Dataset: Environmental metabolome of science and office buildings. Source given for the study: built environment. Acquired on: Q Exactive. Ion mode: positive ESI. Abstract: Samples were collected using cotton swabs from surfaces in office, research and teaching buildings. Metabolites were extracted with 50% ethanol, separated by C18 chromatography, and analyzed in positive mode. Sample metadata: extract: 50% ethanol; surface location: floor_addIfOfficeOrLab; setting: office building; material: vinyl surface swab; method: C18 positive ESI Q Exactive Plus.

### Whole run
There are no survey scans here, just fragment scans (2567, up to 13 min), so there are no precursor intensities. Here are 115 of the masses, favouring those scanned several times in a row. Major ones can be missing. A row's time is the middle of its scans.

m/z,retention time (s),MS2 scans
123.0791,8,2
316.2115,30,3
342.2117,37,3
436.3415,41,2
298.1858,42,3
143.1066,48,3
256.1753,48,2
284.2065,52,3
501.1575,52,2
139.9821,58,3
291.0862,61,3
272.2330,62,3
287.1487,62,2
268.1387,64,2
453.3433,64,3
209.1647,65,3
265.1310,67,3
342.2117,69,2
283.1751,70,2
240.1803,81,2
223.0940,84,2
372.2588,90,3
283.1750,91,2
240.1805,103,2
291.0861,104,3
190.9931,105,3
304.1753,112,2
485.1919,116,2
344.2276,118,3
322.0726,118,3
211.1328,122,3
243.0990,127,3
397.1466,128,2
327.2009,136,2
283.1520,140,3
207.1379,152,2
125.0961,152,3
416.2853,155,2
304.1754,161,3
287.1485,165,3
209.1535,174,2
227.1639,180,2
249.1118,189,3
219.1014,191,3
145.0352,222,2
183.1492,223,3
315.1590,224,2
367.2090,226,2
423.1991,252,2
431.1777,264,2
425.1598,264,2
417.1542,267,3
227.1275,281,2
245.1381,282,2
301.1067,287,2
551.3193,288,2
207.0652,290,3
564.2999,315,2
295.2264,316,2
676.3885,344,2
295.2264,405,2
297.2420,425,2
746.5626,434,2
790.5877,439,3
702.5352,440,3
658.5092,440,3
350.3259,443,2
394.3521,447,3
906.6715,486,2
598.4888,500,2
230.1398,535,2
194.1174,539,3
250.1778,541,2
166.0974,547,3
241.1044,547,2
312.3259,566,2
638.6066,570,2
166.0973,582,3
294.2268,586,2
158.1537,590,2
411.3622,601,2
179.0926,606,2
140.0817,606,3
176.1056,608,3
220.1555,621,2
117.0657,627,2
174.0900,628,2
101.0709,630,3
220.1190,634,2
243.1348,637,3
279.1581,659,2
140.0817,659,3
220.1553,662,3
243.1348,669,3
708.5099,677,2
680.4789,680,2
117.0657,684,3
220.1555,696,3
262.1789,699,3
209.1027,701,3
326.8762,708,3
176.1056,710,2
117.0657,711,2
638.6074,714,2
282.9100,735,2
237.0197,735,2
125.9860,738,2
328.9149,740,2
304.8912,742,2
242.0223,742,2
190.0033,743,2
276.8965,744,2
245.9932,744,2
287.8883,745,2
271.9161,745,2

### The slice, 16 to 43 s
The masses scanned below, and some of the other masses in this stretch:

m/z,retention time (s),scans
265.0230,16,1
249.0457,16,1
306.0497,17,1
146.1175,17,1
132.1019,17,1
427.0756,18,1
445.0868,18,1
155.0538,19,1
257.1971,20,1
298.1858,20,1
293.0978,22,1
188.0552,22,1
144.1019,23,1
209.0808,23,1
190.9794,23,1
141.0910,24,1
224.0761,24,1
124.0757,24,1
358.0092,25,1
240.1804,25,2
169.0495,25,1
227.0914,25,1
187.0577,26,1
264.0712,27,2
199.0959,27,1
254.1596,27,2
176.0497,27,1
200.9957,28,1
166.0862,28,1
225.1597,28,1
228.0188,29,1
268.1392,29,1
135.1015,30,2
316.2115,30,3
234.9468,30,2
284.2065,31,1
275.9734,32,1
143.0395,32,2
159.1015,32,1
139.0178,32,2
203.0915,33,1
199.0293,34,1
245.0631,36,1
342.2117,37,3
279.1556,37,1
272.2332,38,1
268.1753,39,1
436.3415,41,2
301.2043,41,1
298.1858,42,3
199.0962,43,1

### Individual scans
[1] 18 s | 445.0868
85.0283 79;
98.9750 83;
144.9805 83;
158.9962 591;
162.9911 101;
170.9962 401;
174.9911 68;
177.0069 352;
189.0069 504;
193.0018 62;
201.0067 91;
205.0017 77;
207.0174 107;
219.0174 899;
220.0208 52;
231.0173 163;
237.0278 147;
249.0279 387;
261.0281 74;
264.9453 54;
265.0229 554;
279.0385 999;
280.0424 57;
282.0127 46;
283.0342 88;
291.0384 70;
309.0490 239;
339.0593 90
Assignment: Mass differences fit C6H12O6 to 265.0229. Small ions: 85.0283 C4H5O2+.

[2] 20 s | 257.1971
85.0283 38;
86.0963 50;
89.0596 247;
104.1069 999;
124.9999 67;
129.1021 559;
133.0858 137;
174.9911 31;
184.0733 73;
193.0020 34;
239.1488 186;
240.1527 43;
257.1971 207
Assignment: The ion at 129.1021 would be the monomer if this is a proton-bound dimer. Small ions: 129.1021 C6H13N2O+, 104.1069 C5H14NO+, 86.0963 C5H12N+. Possible markers: 104.1069 (choline).

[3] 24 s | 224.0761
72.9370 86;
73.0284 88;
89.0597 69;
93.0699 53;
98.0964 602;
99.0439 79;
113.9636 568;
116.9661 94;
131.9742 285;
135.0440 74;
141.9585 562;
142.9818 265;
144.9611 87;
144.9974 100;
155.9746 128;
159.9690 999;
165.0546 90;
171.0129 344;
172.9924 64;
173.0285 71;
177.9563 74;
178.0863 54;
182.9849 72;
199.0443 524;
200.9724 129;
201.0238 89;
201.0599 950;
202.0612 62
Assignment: Ion formula probably C7H14NO7+. This ion alone may not settle the call. Much of the strong signal is not assigned to this ion.

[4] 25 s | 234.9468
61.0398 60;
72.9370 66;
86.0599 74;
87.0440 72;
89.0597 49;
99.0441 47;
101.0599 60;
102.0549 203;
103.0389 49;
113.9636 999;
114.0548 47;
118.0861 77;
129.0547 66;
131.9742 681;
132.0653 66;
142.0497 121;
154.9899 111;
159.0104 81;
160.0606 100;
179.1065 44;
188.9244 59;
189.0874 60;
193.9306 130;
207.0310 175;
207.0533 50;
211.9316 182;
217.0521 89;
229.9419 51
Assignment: Likely iron adduct ion: FeC4H7N2O4S+.

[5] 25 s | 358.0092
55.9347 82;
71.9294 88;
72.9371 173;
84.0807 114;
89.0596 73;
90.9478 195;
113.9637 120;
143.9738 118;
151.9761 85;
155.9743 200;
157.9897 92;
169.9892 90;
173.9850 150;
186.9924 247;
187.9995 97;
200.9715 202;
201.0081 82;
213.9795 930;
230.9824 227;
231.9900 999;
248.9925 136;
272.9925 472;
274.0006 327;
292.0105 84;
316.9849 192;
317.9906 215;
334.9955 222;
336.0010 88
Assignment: Likely iron adduct ion: FeC11H14N2O8+.

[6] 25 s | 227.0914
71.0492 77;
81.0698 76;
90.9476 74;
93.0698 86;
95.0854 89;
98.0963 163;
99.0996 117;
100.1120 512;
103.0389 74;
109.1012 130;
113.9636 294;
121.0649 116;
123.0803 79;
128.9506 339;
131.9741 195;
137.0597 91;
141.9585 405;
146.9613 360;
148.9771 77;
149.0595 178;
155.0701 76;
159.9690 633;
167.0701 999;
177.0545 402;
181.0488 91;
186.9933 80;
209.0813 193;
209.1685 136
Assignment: Composition C11H15O5+; not identified further. Much of the strong signal is not assigned to this ion.

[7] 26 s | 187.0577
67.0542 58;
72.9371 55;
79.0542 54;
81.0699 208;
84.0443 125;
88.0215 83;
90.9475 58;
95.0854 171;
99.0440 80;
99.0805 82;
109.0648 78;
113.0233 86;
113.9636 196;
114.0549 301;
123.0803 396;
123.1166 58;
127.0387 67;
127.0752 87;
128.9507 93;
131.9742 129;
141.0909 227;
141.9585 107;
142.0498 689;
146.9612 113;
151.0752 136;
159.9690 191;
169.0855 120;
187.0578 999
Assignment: Ion formula probably C6H12NaO5+. This spectrum alone may not be enough to confirm it. Much of the strong signal is not assigned to this ion.

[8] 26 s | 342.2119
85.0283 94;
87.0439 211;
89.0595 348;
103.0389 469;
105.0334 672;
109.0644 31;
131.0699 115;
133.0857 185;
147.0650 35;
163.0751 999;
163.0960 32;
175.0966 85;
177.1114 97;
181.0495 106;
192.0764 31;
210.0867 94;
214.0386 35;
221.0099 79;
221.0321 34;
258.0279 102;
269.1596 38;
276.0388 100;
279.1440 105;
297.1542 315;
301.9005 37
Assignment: Likely formula C14H28O8 ([M+NH4]+, ion C14H32NO8+).
Assigned peaks:
- 85.0283: C4H5O2+
- 87.0439: C4H7O2+
- 89.0595: C4H9O2+
- 103.0389: C4H7O3+
- 105.0334: C7H5O+
- 131.0699: C6H11O3+
- 133.0857: C6H13O3+
- 163.0751: C10H11O2+
- 175.0966: C8H15O4+
- 177.1114: C8H17O4+
- 181.0495: C9H9O4+
- 279.1440: C12H23O7+
- 297.1542: C12H25O8+ (loss of C2H7N)
Structure candidates for C14H28O8 [M+NH4]+, most likely first:
- 0.12 CCOC(=O)COCCOCCOCCOCCOCCO
- 0.88 none of these

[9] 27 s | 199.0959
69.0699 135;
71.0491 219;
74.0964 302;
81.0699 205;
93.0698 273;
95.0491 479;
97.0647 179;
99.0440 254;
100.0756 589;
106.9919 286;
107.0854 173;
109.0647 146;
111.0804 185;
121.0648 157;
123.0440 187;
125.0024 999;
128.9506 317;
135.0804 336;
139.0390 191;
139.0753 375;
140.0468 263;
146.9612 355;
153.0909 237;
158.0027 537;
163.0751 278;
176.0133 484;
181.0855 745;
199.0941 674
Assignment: Mass differences fit H2O to 181.0855, 2 H2O to 163.0751, C2H4O2 to 139.0753, CH2O2 + H2O to 135.0804. Small ions: 153.0909 C9H13O2+, 139.0753 C8H11O2+, 139.0390 C7H7O3+, 135.0804 C9H11O+, 123.0440 C7H7O2+, 121.0648 C8H9O+, 111.0804 C7H11O+, 109.0647 C7H9O+, 107.0854 C8H11+, 99.0440 C5H7O2+, 97.0647 C6H9O+, 95.0491 C6H7O+, 93.0698 C7H9+, 81.0699 C6H9+, 71.0491 C4H7O+, 69.0699 C5H9+.

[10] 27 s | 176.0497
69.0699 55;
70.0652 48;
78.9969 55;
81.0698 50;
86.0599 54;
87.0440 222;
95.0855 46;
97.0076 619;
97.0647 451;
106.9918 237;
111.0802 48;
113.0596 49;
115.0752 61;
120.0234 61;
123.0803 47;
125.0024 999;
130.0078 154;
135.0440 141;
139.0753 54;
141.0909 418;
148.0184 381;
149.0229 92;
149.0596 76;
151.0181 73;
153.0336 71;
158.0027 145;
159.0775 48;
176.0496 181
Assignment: Mass differences fit C2H4 to 148.0184, C2H6O to 130.0078. Small ions: 115.0752 C6H11O2+, 97.0647 C6H9O+, 87.0440 C4H7O2+, 86.0599 C4H8NO+.

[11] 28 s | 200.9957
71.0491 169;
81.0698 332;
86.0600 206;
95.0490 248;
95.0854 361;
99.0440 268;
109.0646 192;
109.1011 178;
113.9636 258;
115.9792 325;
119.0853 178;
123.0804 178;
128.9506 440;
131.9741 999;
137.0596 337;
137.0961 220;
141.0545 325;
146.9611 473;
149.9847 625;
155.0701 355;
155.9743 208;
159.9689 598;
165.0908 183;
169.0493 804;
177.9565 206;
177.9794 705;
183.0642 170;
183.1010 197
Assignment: Likely iron adduct ion: FeC5H9N2O3+.

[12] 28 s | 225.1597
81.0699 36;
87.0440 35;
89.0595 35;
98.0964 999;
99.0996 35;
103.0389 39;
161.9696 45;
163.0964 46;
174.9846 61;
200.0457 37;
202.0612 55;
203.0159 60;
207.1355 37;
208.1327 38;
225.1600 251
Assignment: Likely formula C12H20N2O2 ([M+H]+, ion C12H21N2O2+).
Assigned peaks:
- 98.0964: C6H12N+
- 225.1600: C12H21N2O2+ (precursor)

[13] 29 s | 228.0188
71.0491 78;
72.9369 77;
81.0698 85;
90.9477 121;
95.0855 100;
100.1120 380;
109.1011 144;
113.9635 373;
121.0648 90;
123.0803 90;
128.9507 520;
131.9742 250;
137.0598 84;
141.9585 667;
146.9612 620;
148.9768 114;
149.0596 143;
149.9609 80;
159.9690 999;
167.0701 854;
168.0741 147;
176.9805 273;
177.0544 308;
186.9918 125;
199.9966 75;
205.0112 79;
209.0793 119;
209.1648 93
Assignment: Likely iron adduct ion: FeC7H12N2O3+.

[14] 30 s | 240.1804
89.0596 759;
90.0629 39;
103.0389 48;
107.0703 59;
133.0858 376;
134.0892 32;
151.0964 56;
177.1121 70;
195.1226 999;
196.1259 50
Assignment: Likely 3,6,9,12-Tetraoxatetradecan-1-ol, CCOCCOCCOCCOCCO (C10H22O5, [M+NH4]+). Likely class: Organooxygen compounds.
Assigned peaks:
- 89.0596: C4H9O2+
- 103.0389: C4H7O3+
- 107.0703: C4H11O3+ from *OCCOCCO
- 151.0964: C6H15O4+ from *OCCOCCOCCO
- 177.1121: C8H17O4+
- 195.1226: C8H19O5+ (loss of C2H7N)
Structure candidates for C10H22O5 [M+NH4]+, most likely first:
- 0.73 3,6,9,12-Tetraoxatetradecan-1-ol, CCOCCOCCOCCOCCO
- 0.27 none of these

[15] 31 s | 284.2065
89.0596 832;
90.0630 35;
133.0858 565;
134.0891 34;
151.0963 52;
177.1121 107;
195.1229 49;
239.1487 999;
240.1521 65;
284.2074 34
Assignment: [M+NH4]+ of C12H26O6; best candidate, uncertain: 3,6,9,12,15-Pentaoxaheptadecan-1-ol, CCOCCOCCOCCOCCOCCO. Likely class: Organooxygen compounds.
Assigned peaks:
- 89.0596: C4H9O2+
- 133.0858: C6H13O3+
- 151.0963: C6H15O4+
- 195.1229: C8H19O5+ (loss of C4H11NO)
- 239.1487: C10H23O6+ (loss of C2H7N)
- 284.2074: C12H30NO6+ (precursor)
Structure candidates for C12H26O6 [M+NH4]+, most likely first:
- 0.55 3,6,9,12,15-Pentaoxaheptadecan-1-ol, CCOCCOCCOCCOCCOCCO
- 0.45 none of these

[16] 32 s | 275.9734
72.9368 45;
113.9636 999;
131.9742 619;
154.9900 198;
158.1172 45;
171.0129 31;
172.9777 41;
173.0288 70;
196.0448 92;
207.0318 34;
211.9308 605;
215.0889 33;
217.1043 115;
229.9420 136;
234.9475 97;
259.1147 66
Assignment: Likely iron adduct ion: FeC6H10N3O4S+.

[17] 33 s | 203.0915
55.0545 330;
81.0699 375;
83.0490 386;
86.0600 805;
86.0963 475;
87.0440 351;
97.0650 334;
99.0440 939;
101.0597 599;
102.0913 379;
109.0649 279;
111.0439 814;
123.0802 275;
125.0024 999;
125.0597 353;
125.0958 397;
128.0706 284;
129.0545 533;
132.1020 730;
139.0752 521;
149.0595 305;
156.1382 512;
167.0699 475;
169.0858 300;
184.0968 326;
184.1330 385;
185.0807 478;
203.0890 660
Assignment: Mass differences fit H2O to 185.0807, 2 H2O to 167.0699, 3 H2O to 149.0595, CH2O2 + H2O to 139.0752. Small ions: 169.0858 C9H13O3+, 139.0752 C8H11O2+, 129.0545 C6H9O3+, 128.0706 C6H10NO2+, 125.0958 C8H13O+, 125.0597 C7H9O2+, 123.0802 C8H11O+, 111.0439 C6H7O2+, 109.0649 C7H9O+, 101.0597 C5H9O2+, 99.0440 C5H7O2+, 97.0650 C6H9O+, 87.0440 C4H7O2+, 86.0600 C4H8NO+, 83.0490 C5H7O+, 81.0699 C6H9+, 55.0545 C4H7+.

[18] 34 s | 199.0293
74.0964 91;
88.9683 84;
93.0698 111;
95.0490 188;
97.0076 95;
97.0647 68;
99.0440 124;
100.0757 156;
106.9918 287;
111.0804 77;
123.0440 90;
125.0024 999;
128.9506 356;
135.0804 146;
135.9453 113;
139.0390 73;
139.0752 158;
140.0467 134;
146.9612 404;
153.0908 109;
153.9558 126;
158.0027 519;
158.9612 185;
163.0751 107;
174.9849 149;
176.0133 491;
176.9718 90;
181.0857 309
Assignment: Small ions: 139.0390 C7H7O3+, 123.0440 C7H7O2+.

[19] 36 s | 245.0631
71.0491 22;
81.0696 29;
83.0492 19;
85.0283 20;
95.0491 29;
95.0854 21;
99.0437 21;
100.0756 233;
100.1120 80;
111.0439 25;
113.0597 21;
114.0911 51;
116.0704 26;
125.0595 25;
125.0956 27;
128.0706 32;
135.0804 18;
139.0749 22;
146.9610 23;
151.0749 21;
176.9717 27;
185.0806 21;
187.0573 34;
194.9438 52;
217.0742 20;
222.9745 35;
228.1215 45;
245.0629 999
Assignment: Ion formula probably C8H14NaO7+. This ion alone may not settle the call.

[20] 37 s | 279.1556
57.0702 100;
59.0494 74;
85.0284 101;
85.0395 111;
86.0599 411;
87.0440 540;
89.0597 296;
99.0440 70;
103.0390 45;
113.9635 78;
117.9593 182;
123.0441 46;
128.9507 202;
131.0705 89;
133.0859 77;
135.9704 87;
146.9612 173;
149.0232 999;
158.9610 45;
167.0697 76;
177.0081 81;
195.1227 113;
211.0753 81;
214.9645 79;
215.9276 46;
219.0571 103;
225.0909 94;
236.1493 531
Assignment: Mass differences fit HNCO to 236.1493. Small ions: 133.0859 C6H13O3+, 131.0705 C6H11O3+, 99.0440 C5H7O2+, 89.0597 C4H9O2+, 87.0440 C4H7O2+, 86.0599 C4H8NO+, 85.0395 C3H5N2O+, 85.0284 C4H5O2+, 59.0494 C3H7O+, 57.0702 C4H9+. Possible markers: 89.0597 (polyethylene glycol unit).

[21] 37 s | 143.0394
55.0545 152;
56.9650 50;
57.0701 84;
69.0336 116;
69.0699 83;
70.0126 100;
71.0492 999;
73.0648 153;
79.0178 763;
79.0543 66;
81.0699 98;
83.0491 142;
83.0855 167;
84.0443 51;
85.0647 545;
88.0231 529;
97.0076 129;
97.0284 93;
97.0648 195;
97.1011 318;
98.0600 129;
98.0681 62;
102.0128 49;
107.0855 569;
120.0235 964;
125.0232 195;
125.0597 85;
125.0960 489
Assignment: Small ions: 98.0600 C5H8NO+, 97.0648 C6H9O+, 84.0443 C4H6NO+, 83.0491 C5H7O+, 81.0699 C6H9+, 79.0543 C6H7+, 71.0492 C4H7O+, 69.0699 C5H9+, 69.0336 C4H5O+.

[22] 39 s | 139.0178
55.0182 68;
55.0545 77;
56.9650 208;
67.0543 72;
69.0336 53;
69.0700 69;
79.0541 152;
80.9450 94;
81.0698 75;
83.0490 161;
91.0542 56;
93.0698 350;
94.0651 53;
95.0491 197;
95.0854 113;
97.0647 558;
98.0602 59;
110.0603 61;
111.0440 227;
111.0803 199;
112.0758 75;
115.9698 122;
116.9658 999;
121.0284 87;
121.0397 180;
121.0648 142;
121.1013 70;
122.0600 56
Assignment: Small ions: 55.0545 C4H7+.

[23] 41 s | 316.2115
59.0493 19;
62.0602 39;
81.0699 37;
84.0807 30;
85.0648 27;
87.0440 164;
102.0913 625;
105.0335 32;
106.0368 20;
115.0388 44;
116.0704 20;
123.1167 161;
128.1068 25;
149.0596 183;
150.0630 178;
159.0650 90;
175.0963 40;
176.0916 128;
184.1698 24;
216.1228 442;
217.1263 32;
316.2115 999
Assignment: Likely formula C16H29NO5 ([M+H]+, ion C16H30NO5+).
Assigned peaks:
- 62.0602: C2H8NO+
- 81.0699: C6H9+
- 84.0807: C5H10N+
- 85.0648: C5H9O+
- 87.0440: C4H7O2+
- 102.0913: C5H12NO+
- 105.0335: C7H5O+
- 115.0388: C5H7O3+
- 123.1167: C9H15+
- 149.0596: C9H9O2+
- 159.0650: C7H11O4+
- 175.0963: C8H15O4+
- 176.0916: C7H14NO4+
- 216.1228: C10H18NO4+
- 316.2115: C16H30NO5+ (precursor)
Structure candidates for C16H29NO5 [M+H]+, most likely first:
- 0.43 COC(=O)CCC(=O)OCCN1C(C)(C)CC(O)CC1(C)C
- 0.16 C=C(CC(=O)OC)OOCCN1C(C)(C)CC(O)CC1(C)C
- 0.41 none of these

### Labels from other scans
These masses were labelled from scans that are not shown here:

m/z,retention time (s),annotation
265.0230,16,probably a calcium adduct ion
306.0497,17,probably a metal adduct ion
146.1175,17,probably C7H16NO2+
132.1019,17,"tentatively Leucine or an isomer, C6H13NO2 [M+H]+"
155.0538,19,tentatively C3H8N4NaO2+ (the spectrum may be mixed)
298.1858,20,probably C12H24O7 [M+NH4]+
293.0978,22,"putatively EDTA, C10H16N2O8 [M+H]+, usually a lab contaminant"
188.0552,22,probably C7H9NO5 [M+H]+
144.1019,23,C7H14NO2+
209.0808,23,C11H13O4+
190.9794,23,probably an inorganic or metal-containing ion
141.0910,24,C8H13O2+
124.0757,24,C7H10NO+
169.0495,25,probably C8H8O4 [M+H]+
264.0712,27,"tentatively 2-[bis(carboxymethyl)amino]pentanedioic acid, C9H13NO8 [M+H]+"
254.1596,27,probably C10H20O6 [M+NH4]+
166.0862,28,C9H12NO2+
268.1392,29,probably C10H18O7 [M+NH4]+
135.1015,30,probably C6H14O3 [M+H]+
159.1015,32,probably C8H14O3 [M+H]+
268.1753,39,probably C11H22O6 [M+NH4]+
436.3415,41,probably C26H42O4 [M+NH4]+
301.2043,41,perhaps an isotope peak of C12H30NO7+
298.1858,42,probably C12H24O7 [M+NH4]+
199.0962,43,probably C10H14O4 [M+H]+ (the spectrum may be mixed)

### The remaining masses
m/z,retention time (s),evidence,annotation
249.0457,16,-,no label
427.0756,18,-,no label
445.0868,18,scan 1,no label
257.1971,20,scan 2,no label
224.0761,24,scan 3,tentatively C7H14NO7+ (the spectrum may be mixed)
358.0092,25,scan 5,probably an iron adduct ion
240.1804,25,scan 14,"likely 3,6,9,12-Tetraoxatetradecan-1-ol, C10H22O5 [M+NH4]+, usually a lab contaminant"
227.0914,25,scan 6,probably C11H15O5+ (the spectrum may be mixed)
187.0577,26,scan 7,tentatively C6H12NaO5+ (the spectrum may be mixed)
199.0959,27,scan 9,no label
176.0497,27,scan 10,no label
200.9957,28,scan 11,probably an iron adduct ion
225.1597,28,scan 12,probably C12H20N2O2 [M+H]+
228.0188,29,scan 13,probably an iron adduct ion
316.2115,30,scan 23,probably C16H29NO5 [M+H]+
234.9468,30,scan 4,probably an iron adduct ion
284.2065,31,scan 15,"tentatively 3,6,9,12,15-Pentaoxaheptadecan-1-ol, C12H26O6 [M+NH4]+, usually a lab contaminant"
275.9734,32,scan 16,probably an iron adduct ion
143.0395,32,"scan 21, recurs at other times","no label (perhaps background, or a peak's tail)"
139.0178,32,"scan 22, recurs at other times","no label (perhaps background, or a peak's tail)"
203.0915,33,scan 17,no label
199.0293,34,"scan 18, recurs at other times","no label (perhaps background, or a peak's tail)"
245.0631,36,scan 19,tentatively C8H14NaO7+
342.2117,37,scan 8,probably C14H28O8 [M+NH4]+
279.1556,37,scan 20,no label
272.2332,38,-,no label